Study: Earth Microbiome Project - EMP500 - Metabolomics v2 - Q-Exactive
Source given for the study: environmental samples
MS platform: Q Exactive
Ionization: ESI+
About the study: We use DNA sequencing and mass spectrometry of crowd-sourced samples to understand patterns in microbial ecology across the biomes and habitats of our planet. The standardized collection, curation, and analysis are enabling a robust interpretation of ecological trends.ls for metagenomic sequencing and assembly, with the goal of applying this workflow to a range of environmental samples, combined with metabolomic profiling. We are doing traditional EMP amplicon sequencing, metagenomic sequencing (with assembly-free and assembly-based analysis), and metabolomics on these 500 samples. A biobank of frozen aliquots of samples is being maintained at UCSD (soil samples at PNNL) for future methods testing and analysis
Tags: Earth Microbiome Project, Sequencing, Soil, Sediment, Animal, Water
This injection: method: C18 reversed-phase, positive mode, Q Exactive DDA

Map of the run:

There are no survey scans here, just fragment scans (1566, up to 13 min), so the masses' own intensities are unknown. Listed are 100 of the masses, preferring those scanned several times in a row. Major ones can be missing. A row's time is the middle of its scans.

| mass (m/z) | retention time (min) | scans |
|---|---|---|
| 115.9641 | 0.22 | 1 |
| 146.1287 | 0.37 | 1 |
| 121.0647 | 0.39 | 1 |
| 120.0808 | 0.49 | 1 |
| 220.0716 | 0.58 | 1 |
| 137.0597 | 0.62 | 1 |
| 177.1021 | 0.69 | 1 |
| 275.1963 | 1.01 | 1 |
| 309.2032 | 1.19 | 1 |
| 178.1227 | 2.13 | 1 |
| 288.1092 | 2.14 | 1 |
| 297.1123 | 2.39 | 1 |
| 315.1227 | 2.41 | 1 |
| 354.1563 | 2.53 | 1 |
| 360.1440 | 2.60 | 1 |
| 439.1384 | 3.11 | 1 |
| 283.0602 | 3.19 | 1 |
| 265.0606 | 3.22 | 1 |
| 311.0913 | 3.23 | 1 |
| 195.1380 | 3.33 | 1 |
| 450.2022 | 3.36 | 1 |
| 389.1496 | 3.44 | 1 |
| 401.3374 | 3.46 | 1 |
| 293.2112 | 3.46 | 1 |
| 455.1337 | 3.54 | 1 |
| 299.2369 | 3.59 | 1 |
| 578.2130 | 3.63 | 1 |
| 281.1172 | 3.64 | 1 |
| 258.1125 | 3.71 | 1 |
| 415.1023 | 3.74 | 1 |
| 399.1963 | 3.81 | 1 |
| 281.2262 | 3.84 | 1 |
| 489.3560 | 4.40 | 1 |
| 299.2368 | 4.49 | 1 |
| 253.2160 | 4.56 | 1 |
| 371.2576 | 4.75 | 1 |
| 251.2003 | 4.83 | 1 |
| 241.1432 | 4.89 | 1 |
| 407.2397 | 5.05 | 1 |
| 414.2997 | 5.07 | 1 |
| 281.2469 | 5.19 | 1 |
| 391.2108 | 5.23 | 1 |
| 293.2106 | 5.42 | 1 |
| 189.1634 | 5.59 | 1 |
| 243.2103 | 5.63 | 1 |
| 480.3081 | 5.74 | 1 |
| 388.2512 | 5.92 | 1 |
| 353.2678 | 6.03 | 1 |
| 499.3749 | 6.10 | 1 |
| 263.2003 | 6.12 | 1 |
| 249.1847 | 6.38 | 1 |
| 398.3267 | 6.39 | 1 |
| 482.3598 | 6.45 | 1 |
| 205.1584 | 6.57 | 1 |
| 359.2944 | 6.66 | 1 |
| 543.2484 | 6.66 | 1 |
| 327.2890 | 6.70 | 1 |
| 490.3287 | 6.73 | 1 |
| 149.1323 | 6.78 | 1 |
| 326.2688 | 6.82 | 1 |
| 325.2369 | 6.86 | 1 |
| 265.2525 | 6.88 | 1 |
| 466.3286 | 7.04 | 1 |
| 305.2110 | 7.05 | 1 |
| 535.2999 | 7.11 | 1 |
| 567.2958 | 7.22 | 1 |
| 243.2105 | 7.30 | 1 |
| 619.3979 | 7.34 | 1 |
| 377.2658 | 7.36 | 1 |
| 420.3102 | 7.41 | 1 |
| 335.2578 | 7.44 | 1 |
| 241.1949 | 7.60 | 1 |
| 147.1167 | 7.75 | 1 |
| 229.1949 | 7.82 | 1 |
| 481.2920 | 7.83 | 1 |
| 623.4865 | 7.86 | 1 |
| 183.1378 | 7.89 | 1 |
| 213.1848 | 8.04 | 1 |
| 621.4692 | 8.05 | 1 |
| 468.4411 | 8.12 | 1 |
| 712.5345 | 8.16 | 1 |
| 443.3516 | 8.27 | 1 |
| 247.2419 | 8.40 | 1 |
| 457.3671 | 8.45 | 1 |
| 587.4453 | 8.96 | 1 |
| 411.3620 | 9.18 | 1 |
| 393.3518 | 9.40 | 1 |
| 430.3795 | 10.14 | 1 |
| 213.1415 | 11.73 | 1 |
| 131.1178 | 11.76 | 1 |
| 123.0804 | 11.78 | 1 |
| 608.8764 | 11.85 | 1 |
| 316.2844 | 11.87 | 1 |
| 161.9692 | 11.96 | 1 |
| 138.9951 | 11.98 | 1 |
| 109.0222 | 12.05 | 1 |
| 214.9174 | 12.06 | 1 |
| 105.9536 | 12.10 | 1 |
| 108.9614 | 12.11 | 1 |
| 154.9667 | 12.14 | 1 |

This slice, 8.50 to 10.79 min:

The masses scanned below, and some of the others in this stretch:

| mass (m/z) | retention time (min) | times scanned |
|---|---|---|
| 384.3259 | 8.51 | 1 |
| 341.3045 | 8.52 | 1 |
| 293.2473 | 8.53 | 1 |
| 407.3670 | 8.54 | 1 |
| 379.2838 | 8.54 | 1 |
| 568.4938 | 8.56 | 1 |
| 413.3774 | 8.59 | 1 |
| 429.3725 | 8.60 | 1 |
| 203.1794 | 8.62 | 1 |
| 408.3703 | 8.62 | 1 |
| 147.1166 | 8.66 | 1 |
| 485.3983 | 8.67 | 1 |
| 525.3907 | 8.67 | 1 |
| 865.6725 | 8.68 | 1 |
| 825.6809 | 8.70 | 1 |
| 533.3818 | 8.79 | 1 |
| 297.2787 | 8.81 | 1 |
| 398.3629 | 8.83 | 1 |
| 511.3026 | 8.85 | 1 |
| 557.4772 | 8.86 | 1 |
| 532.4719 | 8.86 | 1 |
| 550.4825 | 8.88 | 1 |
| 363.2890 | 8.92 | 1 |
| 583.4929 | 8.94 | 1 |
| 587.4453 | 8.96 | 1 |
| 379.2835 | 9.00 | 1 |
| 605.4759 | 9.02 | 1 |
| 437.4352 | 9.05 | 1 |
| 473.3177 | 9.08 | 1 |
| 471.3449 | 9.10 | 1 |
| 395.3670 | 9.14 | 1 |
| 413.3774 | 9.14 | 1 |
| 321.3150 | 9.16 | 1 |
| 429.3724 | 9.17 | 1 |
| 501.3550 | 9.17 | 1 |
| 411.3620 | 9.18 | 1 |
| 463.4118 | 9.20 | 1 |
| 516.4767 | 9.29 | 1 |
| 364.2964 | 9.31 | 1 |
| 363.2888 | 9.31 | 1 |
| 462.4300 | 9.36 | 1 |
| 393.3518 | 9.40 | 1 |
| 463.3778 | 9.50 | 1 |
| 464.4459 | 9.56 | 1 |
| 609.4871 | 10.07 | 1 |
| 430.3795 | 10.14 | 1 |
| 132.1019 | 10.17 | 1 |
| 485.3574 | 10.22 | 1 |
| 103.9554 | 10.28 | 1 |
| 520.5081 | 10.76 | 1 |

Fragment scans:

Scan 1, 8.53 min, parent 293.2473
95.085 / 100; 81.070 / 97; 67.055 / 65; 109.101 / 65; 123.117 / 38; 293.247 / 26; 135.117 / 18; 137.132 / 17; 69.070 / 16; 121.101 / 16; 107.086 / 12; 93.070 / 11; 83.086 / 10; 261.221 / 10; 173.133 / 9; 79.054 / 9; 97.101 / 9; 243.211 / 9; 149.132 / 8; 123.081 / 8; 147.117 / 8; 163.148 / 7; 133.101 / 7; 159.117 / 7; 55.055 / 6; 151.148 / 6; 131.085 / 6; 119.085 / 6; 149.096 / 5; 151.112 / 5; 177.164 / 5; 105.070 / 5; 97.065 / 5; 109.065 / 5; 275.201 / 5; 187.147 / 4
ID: Tentatively the lipid FA 18:3 methyl ester (C19H32O2, [M+H]+).
Peaks:
  293.247 C19H33O2+ precursor
  261.221 C18H29O+ (loss of CH4O)
  243.211 C18H27+
  177.164 C13H21+
  163.148 C12H19+
  159.117 C12H15+
  151.148 C11H19+
  151.112 C10H15O+
  149.096 C10H13O+
  137.132 C10H17+
  131.085 C10H11+
  123.081 C8H11O+
  119.085 C9H11+
  109.101 C8H13+
  109.065 C7H9O+
  107.086 C8H11+
  105.070 C8H9+
  97.101 C7H13+
  97.065 C6H9O+
  95.085 C7H11+
  93.070 C7H9+
  83.086 C6H11+
  81.070 C6H9+
  79.054 C6H7+
  69.070 C5H9+
  67.055 C5H7+
  55.055 C4H7+

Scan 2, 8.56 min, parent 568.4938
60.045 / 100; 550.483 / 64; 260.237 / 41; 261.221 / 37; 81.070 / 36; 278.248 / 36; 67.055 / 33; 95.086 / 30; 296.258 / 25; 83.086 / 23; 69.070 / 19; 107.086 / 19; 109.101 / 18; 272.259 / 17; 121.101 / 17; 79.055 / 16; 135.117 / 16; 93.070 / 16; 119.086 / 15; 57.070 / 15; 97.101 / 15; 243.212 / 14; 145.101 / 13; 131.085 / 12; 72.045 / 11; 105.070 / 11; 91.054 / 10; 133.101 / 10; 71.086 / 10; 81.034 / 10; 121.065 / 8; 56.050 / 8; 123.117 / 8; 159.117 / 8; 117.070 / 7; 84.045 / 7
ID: Best formula C34H65NO5 as [M+H]+; not identified further.
Peaks:
  550.483 C34H64NO4+ (loss of H2O)
  296.258 C18H34NO2+
  278.248 C18H32NO+
  272.259 C16H34NO2+
  261.221 C18H29O+
  260.237 C18H30N+
  159.117 C12H15+
  145.101 C11H13+
  131.085 C10H11+
  121.065 C8H9O+
  119.086 C9H11+
  117.070 C9H9+
  109.101 C8H13+
  107.086 C8H11+
  105.070 C8H9+
  97.101 C7H13+
  95.086 C7H11+
  93.070 C7H9+
  91.054 C7H7+
  84.045 C4H6NO+
  83.086 C6H11+
  81.070 C6H9+
  81.034 C5H5O+
  79.055 C6H7+
  72.045 C3H6NO+
  71.086 C5H11+
  69.070 C5H9+
  67.055 C5H7+
  60.045 C2H6NO+
  57.070 C4H9+
  56.050 C3H6N+

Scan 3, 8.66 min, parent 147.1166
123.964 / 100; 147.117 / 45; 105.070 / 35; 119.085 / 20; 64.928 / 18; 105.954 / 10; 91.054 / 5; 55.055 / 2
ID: Best ion formula, uncertain: C11H15+. Some main peaks are unassigned, so the spectrum may be mixed.

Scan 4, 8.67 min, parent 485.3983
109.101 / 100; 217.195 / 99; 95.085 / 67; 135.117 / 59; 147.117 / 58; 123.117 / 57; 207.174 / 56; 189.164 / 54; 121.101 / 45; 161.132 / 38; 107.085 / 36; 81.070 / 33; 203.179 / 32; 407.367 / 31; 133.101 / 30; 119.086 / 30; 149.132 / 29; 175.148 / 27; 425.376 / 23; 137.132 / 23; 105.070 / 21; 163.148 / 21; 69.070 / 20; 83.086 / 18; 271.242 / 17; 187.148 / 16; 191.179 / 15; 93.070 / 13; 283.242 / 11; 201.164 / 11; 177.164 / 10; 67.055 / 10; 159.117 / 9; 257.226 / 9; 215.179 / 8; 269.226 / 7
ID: Likely formula C32H52O3 ([M+H]+, ion C32H53O3+). Likely class: Prenol lipids.
Peaks:
  407.367 C30H47+ (loss of C2H6O3)
  283.242 C21H31+
  271.242 C20H31+
  269.226 C20H29+
  257.226 C19H29+
  217.195 C16H25+
  215.179 C16H23+
  207.174 C14H23O+
  203.179 C15H23+
  201.164 C15H21+
  191.179 C14H23+
  189.164 C14H21+
  187.148 C14H19+
  177.164 C13H21+
  175.148 C13H19+
  163.148 C12H19+
  161.132 C12H17+
  159.117 C12H15+
  137.132 C10H17+
  119.086 C9H11+
  109.101 C8H13+
  107.085 C8H11+
  105.070 C8H9+
  95.085 C7H11+
  93.070 C7H9+
  83.086 C6H11+
  81.070 C6H9+
  69.070 C5H9+
  67.055 C5H7+
Chance of each structure for C32H52O3 [M+H]+:
  CC(=O)OC1CCC2(C)C(CCC3(C)C2CCC2C4C5OCC4(CCC5(C)C)CCC23C)C1(C)C 0.07
  CC(=O)OC1CCC2(C)C3=C(CCC2C1(C)C)C1(C)CCC(C(C)CCC(=O)C(C)C)C1(C)CC3 0.06
  CC(=O)OC1CCC23CC24CCC2(C)C(C(C)CCC(=O)C(C)C)CCC2(C)C4CCC3C1(C)C 0.03
  CC(=O)OC1CC(C)(C)C2CCC3(C)C(CCC4C5C6OCC5(CCC6(C)C)CCC43C)C2(C)C1 0.03
  something else 0.81

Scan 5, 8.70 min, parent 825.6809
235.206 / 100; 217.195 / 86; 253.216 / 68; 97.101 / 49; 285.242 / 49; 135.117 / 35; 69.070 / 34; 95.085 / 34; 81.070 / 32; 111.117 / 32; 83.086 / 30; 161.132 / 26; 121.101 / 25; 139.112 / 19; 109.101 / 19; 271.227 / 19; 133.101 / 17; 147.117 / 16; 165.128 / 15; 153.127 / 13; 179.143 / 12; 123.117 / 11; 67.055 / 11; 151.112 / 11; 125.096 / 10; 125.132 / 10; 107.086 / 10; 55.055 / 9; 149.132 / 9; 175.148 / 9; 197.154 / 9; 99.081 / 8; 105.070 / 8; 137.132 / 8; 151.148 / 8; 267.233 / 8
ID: Fragments with one fitting formula: 165.128 C11H17O+, 161.132 C12H17+, 153.127 C10H17O+, 151.148 C11H19+, 151.112 C10H15O+, 139.112 C9H15O+, 137.132 C10H17+, 125.132 C9H17+, 125.096 C8H13O+, 111.117 C8H15+, 109.101 C8H13+, 107.086 C8H11+, 105.070 C8H9+, 99.081 C6H11O+, 97.101 C7H13+, 95.085 C7H11+, 83.086 C6H11+, 81.070 C6H9+, 69.070 C5H9+, 67.055 C5H7+, 55.055 C4H7+. Formula: undetermined. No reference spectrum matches.

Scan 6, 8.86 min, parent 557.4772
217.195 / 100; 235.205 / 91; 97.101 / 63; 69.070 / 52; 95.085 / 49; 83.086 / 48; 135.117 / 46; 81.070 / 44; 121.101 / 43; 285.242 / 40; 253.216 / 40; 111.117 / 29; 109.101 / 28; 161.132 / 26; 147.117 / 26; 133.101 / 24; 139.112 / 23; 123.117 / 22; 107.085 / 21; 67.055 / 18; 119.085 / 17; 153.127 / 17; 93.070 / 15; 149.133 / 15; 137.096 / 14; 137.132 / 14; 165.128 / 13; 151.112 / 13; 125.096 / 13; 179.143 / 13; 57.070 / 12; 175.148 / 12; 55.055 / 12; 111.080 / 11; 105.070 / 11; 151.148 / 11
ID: Best ion formula, uncertain: C33H65O6+. This ion alone may not settle the call.
Peaks:
  285.242 C17H33O3+
  253.216 C16H29O2+
  235.205 C16H27O+
  217.195 C16H25+
  179.143 C12H19O+
  175.148 C13H19+
  165.128 C11H17O+
  161.132 C12H17+
  153.127 C10H17O+
  151.148 C11H19+
  151.112 C10H15O+
  139.112 C9H15O+
  137.132 C10H17+
  137.096 C9H13O+
  125.096 C8H13O+
  119.085 C9H11+
  111.117 C8H15+
  111.080 C7H11O+
  109.101 C8H13+
  107.085 C8H11+
  105.070 C8H9+
  97.101 C7H13+
  95.085 C7H11+
  93.070 C7H9+
  83.086 C6H11+
  81.070 C6H9+
  69.070 C5H9+
  67.055 C5H7+
  57.070 C4H9+
  55.055 C4H7+

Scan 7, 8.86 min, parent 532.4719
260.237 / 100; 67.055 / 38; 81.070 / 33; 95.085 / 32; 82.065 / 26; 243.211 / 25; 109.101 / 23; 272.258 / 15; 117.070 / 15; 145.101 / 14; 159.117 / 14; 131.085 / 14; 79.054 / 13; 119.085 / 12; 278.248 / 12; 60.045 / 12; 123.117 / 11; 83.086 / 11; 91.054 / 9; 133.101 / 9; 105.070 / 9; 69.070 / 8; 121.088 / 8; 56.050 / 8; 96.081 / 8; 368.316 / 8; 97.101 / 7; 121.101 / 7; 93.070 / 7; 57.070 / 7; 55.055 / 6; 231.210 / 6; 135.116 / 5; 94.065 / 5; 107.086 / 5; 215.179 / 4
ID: Composition C34H62NO3+; not identified further.
Peaks:
  368.316 C22H42NO3+
  278.248 C18H32NO+
  272.258 C16H34NO2+
  260.237 C18H30N+
  243.211 C18H27+
  231.210 C17H27+
  215.179 C16H23+
  159.117 C12H15+
  145.101 C11H13+
  131.085 C10H11+
  119.085 C9H11+
  117.070 C9H9+
  109.101 C8H13+
  107.086 C8H11+
  105.070 C8H9+
  97.101 C7H13+
  96.081 C6H10N+
  95.085 C7H11+
  94.065 C6H8N+
  93.070 C7H9+
  91.054 C7H7+
  83.086 C6H11+
  82.065 C5H8N+
  81.070 C6H9+
  79.054 C6H7+
  69.070 C5H9+
  67.055 C5H7+
  60.045 C2H6NO+
  57.070 C4H9+
  56.050 C3H6N+
  55.055 C4H7+

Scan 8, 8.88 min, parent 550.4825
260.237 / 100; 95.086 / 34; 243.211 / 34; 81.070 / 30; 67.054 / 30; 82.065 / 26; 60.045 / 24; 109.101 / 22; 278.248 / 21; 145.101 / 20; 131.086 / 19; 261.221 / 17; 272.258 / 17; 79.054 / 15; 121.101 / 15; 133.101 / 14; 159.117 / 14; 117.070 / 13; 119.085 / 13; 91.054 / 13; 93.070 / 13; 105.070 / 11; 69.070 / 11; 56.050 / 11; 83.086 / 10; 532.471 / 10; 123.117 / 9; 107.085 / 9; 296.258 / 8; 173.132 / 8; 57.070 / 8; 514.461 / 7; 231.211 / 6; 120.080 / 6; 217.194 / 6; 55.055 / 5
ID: Composition C34H64NO4+; not identified further. Likely class: Fatty Acyls.
Peaks:
  532.471 C34H62NO3+ (loss of H2O)
  514.461 C34H60NO2+ (loss of 2 H2O)
  296.258 C18H34NO2+
  278.248 C18H32NO+
  272.258 C16H34NO2+
  261.221 C18H29O+
  260.237 C18H30N+
  243.211 C18H27+
  231.211 C17H27+
  217.194 C16H25+
  173.132 C13H17+
  159.117 C12H15+
  145.101 C11H13+
  131.086 C10H11+
  120.080 C8H10N+
  119.085 C9H11+
  117.070 C9H9+
  109.101 C8H13+
  107.085 C8H11+
  105.070 C8H9+
  95.086 C7H11+
  93.070 C7H9+
  91.054 C7H7+
  83.086 C6H11+
  82.065 C5H8N+
  81.070 C6H9+
  79.054 C6H7+
  69.070 C5H9+
  67.054 C5H7+
  60.045 C2H6NO+
  57.070 C4H9+
  56.050 C3H6N+
  55.055 C4H7+

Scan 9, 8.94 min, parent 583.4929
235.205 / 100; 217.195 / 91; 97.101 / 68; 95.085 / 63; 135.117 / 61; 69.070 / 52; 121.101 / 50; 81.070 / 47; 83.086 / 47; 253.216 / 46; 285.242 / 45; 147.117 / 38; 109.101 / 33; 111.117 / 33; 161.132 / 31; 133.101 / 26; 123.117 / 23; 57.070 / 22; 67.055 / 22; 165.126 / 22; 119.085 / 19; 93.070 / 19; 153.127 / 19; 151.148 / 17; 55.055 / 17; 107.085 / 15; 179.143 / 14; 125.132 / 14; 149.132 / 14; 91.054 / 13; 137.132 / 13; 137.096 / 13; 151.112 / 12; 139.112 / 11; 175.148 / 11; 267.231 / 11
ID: Formula only (level 4): C35H66O6, [M+H]+.
Peaks:
  285.242 C17H33O3+
  253.216 C16H29O2+
  235.205 C16H27O+
  217.195 C16H25+
  179.143 C12H19O+
  175.148 C13H19+
  165.126 C11H17O+
  161.132 C12H17+
  153.127 C10H17O+
  151.148 C11H19+
  151.112 C10H15O+
  139.112 C9H15O+
  137.132 C10H17+
  137.096 C9H13O+
  125.132 C9H17+
  119.085 C9H11+
  111.117 C8H15+
  109.101 C8H13+
  107.085 C8H11+
  97.101 C7H13+
  95.085 C7H11+
  93.070 C7H9+
  91.054 C7H7+
  83.086 C6H11+
  81.070 C6H9+
  69.070 C5H9+
  67.055 C5H7+
  57.070 C4H9+
  55.055 C4H7+

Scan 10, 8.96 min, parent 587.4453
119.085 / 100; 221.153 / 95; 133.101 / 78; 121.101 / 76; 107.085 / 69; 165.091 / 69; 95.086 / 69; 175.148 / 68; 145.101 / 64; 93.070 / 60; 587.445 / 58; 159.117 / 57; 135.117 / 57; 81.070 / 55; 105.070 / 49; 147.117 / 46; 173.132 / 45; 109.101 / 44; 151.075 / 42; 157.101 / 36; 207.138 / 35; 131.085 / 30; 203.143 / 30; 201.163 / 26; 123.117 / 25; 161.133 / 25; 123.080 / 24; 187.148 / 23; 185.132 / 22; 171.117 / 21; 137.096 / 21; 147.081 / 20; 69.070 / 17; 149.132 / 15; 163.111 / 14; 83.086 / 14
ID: Best ion formula, uncertain: C40H59O3+. This ion alone may not settle the call.
Peaks:
  587.445 C40H59O3+ precursor
  221.153 C14H21O2+
  207.138 C13H19O2+
  203.143 C14H19O+
  201.163 C15H21+
  187.148 C14H19+
  185.132 C14H17+
  175.148 C13H19+
  173.132 C13H17+
  171.117 C13H15+
  165.091 C10H13O2+
  163.111 C11H15O+
  161.133 C12H17+
  159.117 C12H15+
  157.101 C12H13+
  151.075 C9H11O2+
  147.081 C10H11O+
  145.101 C11H13+
  137.096 C9H13O+
  131.085 C10H11+
  123.080 C8H11O+
  119.085 C9H11+
  109.101 C8H13+
  107.085 C8H11+
  105.070 C8H9+
  95.086 C7H11+
  93.070 C7H9+
  83.086 C6H11+
  81.070 C6H9+
  69.070 C5H9+

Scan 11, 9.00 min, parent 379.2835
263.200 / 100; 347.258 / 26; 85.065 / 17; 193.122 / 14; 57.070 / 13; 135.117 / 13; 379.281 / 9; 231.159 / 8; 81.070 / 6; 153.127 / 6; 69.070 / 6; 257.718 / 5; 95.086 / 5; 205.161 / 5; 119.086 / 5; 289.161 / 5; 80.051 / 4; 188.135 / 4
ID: Likely formula C23H38O4 ([M+H]+, ion C23H39O4+).
Peaks:
  379.281 C23H39O4+ precursor
  347.258 C22H35O3+ (loss of CH4O)
  263.200 C17H27O2+
  231.159 C12H23O4+
  193.122 C12H17O2+
  153.127 C10H17O+
  119.086 C9H11+
  95.086 C7H11+
  85.065 C5H9O+
  81.070 C6H9+
  69.070 C5H9+
  57.070 C4H9+

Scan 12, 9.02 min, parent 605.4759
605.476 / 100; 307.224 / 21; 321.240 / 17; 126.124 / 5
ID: Elutes with scan 9, and together they fit one molecule, C35H66O6, as [M+H]+ there and [M+Na]+ here. Going by this scan only: Best ion formula, uncertain: C37H65O6+. This scan alone may not settle the call.

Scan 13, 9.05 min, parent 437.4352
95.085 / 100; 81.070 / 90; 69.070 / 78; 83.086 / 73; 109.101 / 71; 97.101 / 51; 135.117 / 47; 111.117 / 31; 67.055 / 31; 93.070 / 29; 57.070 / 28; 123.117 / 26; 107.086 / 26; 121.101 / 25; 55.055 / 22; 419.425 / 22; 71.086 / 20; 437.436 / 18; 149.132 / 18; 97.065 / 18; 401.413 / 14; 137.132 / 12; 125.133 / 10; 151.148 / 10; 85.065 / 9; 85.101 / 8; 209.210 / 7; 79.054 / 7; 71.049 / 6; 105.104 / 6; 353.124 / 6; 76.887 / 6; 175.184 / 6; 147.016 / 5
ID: Composition C29H57O2+; not identified further.
Peaks:
  437.436 C29H57O2+ precursor
  419.425 C29H55O+ (loss of H2O)
  401.413 C29H53+ (loss of 2 H2O)
  151.148 C11H19+
  137.132 C10H17+
  125.133 C9H17+
  111.117 C8H15+
  109.101 C8H13+
  107.086 C8H11+
  97.101 C7H13+
  97.065 C6H9O+
  95.085 C7H11+
  93.070 C7H9+
  85.101 C6H13+
  85.065 C5H9O+
  83.086 C6H11+
  81.070 C6H9+
  79.054 C6H7+
  71.086 C5H11+
  71.049 C4H7O+
  69.070 C5H9+
  67.055 C5H7+
  57.070 C4H9+
  55.055 C4H7+

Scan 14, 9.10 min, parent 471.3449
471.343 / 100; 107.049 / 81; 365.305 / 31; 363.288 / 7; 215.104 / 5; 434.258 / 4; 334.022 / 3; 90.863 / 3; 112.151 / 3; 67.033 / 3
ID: Best ion formula, uncertain: C28H48NaO4+. This ion alone may not settle the call.
Peaks:
  471.343 C28H48NaO4+ precursor
  365.305 C23H41O3+
  363.288 C21H40NaO3+
  215.104 C12H16NaO2+
  107.049 C7H7O+

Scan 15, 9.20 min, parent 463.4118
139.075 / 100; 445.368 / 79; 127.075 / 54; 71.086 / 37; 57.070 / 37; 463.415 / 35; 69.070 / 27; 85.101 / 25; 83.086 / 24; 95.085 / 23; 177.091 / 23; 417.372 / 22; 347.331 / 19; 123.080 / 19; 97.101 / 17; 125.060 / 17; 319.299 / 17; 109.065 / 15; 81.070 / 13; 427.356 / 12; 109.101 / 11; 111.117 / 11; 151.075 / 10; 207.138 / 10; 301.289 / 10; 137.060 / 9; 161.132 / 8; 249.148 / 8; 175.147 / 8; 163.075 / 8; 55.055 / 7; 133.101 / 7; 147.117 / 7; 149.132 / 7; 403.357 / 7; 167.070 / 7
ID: Fragments with one fitting formula: 161.132 C12H17+, 137.060 C8H9O2+, 127.075 C7H11O2+, 125.060 C7H9O2+, 123.080 C8H11O+, 111.117 C8H15+, 109.101 C8H13+, 109.065 C7H9O+, 97.101 C7H13+, 95.085 C7H11+, 85.101 C6H13+, 83.086 C6H11+, 81.070 C6H9+, 71.086 C5H11+, 69.070 C5H9+, 57.070 C4H9+. Formula: undetermined. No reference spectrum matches.

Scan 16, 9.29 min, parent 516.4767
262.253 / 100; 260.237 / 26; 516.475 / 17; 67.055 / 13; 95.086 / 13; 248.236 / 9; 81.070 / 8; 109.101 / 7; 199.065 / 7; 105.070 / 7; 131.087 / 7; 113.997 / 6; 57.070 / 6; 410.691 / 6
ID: Best ion formula, uncertain: C34H62NO2+.
Peaks:
  516.475 C34H62NO2+ precursor
  262.253 C18H32N+
  260.237 C18H30N+
  109.101 C8H13+
  105.070 C8H9+
  95.086 C7H11+
  81.070 C6H9+
  67.055 C5H7+
  57.070 C4H9+

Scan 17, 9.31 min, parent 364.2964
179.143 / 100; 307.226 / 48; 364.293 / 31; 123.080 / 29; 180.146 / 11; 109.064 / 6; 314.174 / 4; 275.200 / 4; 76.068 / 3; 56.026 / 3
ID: Fragments with one fitting formula: 123.080 C8H11O+, 109.064 C7H9O+. Ranked ion formulas (unconfirmed): C21H38N3O2+, score 0.13. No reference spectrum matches.

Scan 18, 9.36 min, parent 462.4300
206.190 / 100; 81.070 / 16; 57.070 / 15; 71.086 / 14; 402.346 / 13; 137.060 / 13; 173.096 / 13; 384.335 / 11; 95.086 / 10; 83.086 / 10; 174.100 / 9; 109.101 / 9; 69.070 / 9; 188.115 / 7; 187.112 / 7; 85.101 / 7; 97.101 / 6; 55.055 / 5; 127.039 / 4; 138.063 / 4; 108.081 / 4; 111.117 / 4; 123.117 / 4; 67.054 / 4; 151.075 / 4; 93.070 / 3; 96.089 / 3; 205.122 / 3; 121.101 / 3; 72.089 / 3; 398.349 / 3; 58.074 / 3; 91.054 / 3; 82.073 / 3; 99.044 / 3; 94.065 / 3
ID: Best ion formula, uncertain: C30H56NO2+.
Peaks:
  206.190 C14H24N+
  187.112 C13H15O+
  173.096 C12H13O+
  137.060 C8H9O2+
  109.101 C8H13+
  108.081 C7H10N+
  97.101 C7H13+
  95.086 C7H11+
  85.101 C6H13+
  83.086 C6H11+
  81.070 C6H9+
  71.086 C5H11+
  69.070 C5H9+
  57.070 C4H9+
  55.055 C4H7+

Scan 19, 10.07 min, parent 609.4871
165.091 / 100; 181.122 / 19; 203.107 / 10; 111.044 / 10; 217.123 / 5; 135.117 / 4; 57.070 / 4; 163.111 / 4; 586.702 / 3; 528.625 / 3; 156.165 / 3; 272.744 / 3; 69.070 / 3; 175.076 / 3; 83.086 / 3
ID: Composition C40H65O4+; not identified further.
Peaks:
  203.107 C13H15O2+
  181.122 C11H17O2+
  165.091 C10H13O2+
  163.111 C11H15O+
  111.044 C6H7O2+
  57.070 C4H9+

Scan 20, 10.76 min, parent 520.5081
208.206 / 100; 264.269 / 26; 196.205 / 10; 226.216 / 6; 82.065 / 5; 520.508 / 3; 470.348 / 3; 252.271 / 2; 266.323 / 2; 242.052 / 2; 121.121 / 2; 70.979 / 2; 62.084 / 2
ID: Likely the lipid Cer 34:1;O2 (C34H67NO3, [M+H-H2O]+).
Peaks:
  520.508 C34H66NO2+ precursor
  264.269 C18H34N+
  226.216 C14H28NO+
  208.206 C14H26N+
  196.205 C13H26N+
  82.065 C5H8N+

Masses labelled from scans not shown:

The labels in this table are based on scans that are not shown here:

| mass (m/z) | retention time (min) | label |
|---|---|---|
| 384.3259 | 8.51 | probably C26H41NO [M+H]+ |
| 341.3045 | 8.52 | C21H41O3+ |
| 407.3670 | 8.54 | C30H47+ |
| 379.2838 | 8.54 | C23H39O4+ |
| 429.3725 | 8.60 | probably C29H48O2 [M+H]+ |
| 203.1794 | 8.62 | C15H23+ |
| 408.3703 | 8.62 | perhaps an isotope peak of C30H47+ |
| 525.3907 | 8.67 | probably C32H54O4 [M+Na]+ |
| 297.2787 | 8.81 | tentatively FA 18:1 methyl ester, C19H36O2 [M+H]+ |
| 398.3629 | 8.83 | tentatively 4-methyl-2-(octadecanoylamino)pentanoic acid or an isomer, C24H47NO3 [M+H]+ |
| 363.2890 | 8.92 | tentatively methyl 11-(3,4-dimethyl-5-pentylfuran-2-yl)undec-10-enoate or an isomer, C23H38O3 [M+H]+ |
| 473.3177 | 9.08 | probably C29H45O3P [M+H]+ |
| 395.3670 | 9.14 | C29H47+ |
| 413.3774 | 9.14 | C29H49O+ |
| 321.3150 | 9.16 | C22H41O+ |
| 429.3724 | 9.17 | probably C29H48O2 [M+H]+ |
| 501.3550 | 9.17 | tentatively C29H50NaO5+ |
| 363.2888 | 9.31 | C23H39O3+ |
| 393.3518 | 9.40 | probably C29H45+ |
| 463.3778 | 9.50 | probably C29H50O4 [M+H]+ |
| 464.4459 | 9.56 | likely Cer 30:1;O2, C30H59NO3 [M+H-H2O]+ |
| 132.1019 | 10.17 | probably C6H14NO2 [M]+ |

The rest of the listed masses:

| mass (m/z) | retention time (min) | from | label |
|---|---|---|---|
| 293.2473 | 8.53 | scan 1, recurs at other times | tentatively FA 18:3 methyl ester, C19H32O2 [M+H]+ (perhaps background, or a peak's tail) |
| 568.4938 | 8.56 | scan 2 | probably C34H65NO5 [M+H]+ |
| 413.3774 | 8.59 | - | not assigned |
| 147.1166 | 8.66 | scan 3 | tentatively C11H15+ (the spectrum may be mixed) |
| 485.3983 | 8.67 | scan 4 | probably C32H52O3 [M+H]+ |
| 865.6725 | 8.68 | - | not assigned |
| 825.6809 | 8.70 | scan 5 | not assigned |
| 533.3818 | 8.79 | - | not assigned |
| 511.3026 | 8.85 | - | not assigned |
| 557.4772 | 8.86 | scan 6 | tentatively C33H65O6+ |
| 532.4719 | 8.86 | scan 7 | C34H62NO3+ |
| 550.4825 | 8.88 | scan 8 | C34H64NO4+ |
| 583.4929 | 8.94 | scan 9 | probably C35H66O6 [M+H]+ |
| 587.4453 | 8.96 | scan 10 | tentatively C40H59O3+ |
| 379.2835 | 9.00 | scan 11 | probably C23H38O4 [M+H]+ |
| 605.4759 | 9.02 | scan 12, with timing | tentatively C37H65O6+, though it may just be [M+Na]+ of the molecule that gives 583.4929 (C35H66O6) |
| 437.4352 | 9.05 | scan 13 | C29H57O2+ |
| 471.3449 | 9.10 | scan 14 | tentatively C28H48NaO4+ |
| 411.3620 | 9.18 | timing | probably [M+H-H2O]+ of the molecule that gives 429.3724 (C29H48O2) |
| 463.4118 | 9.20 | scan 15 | not assigned |
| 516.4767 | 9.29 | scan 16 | tentatively C34H62NO2+ |
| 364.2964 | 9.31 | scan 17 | not assigned |
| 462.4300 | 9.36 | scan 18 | tentatively C30H56NO2+ |
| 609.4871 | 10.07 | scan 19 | C40H65O4+ |
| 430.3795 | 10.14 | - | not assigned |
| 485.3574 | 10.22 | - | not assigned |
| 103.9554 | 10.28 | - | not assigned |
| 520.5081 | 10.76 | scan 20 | likely Cer 34:1;O2, C34H67NO3 [M+H-H2O]+ |

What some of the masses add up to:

- At 9.17 min, 2 masses probably come from one molecule, C29H48O2: 429.3724 [M+H]+ and 411.3620 [M+H-H2O]+.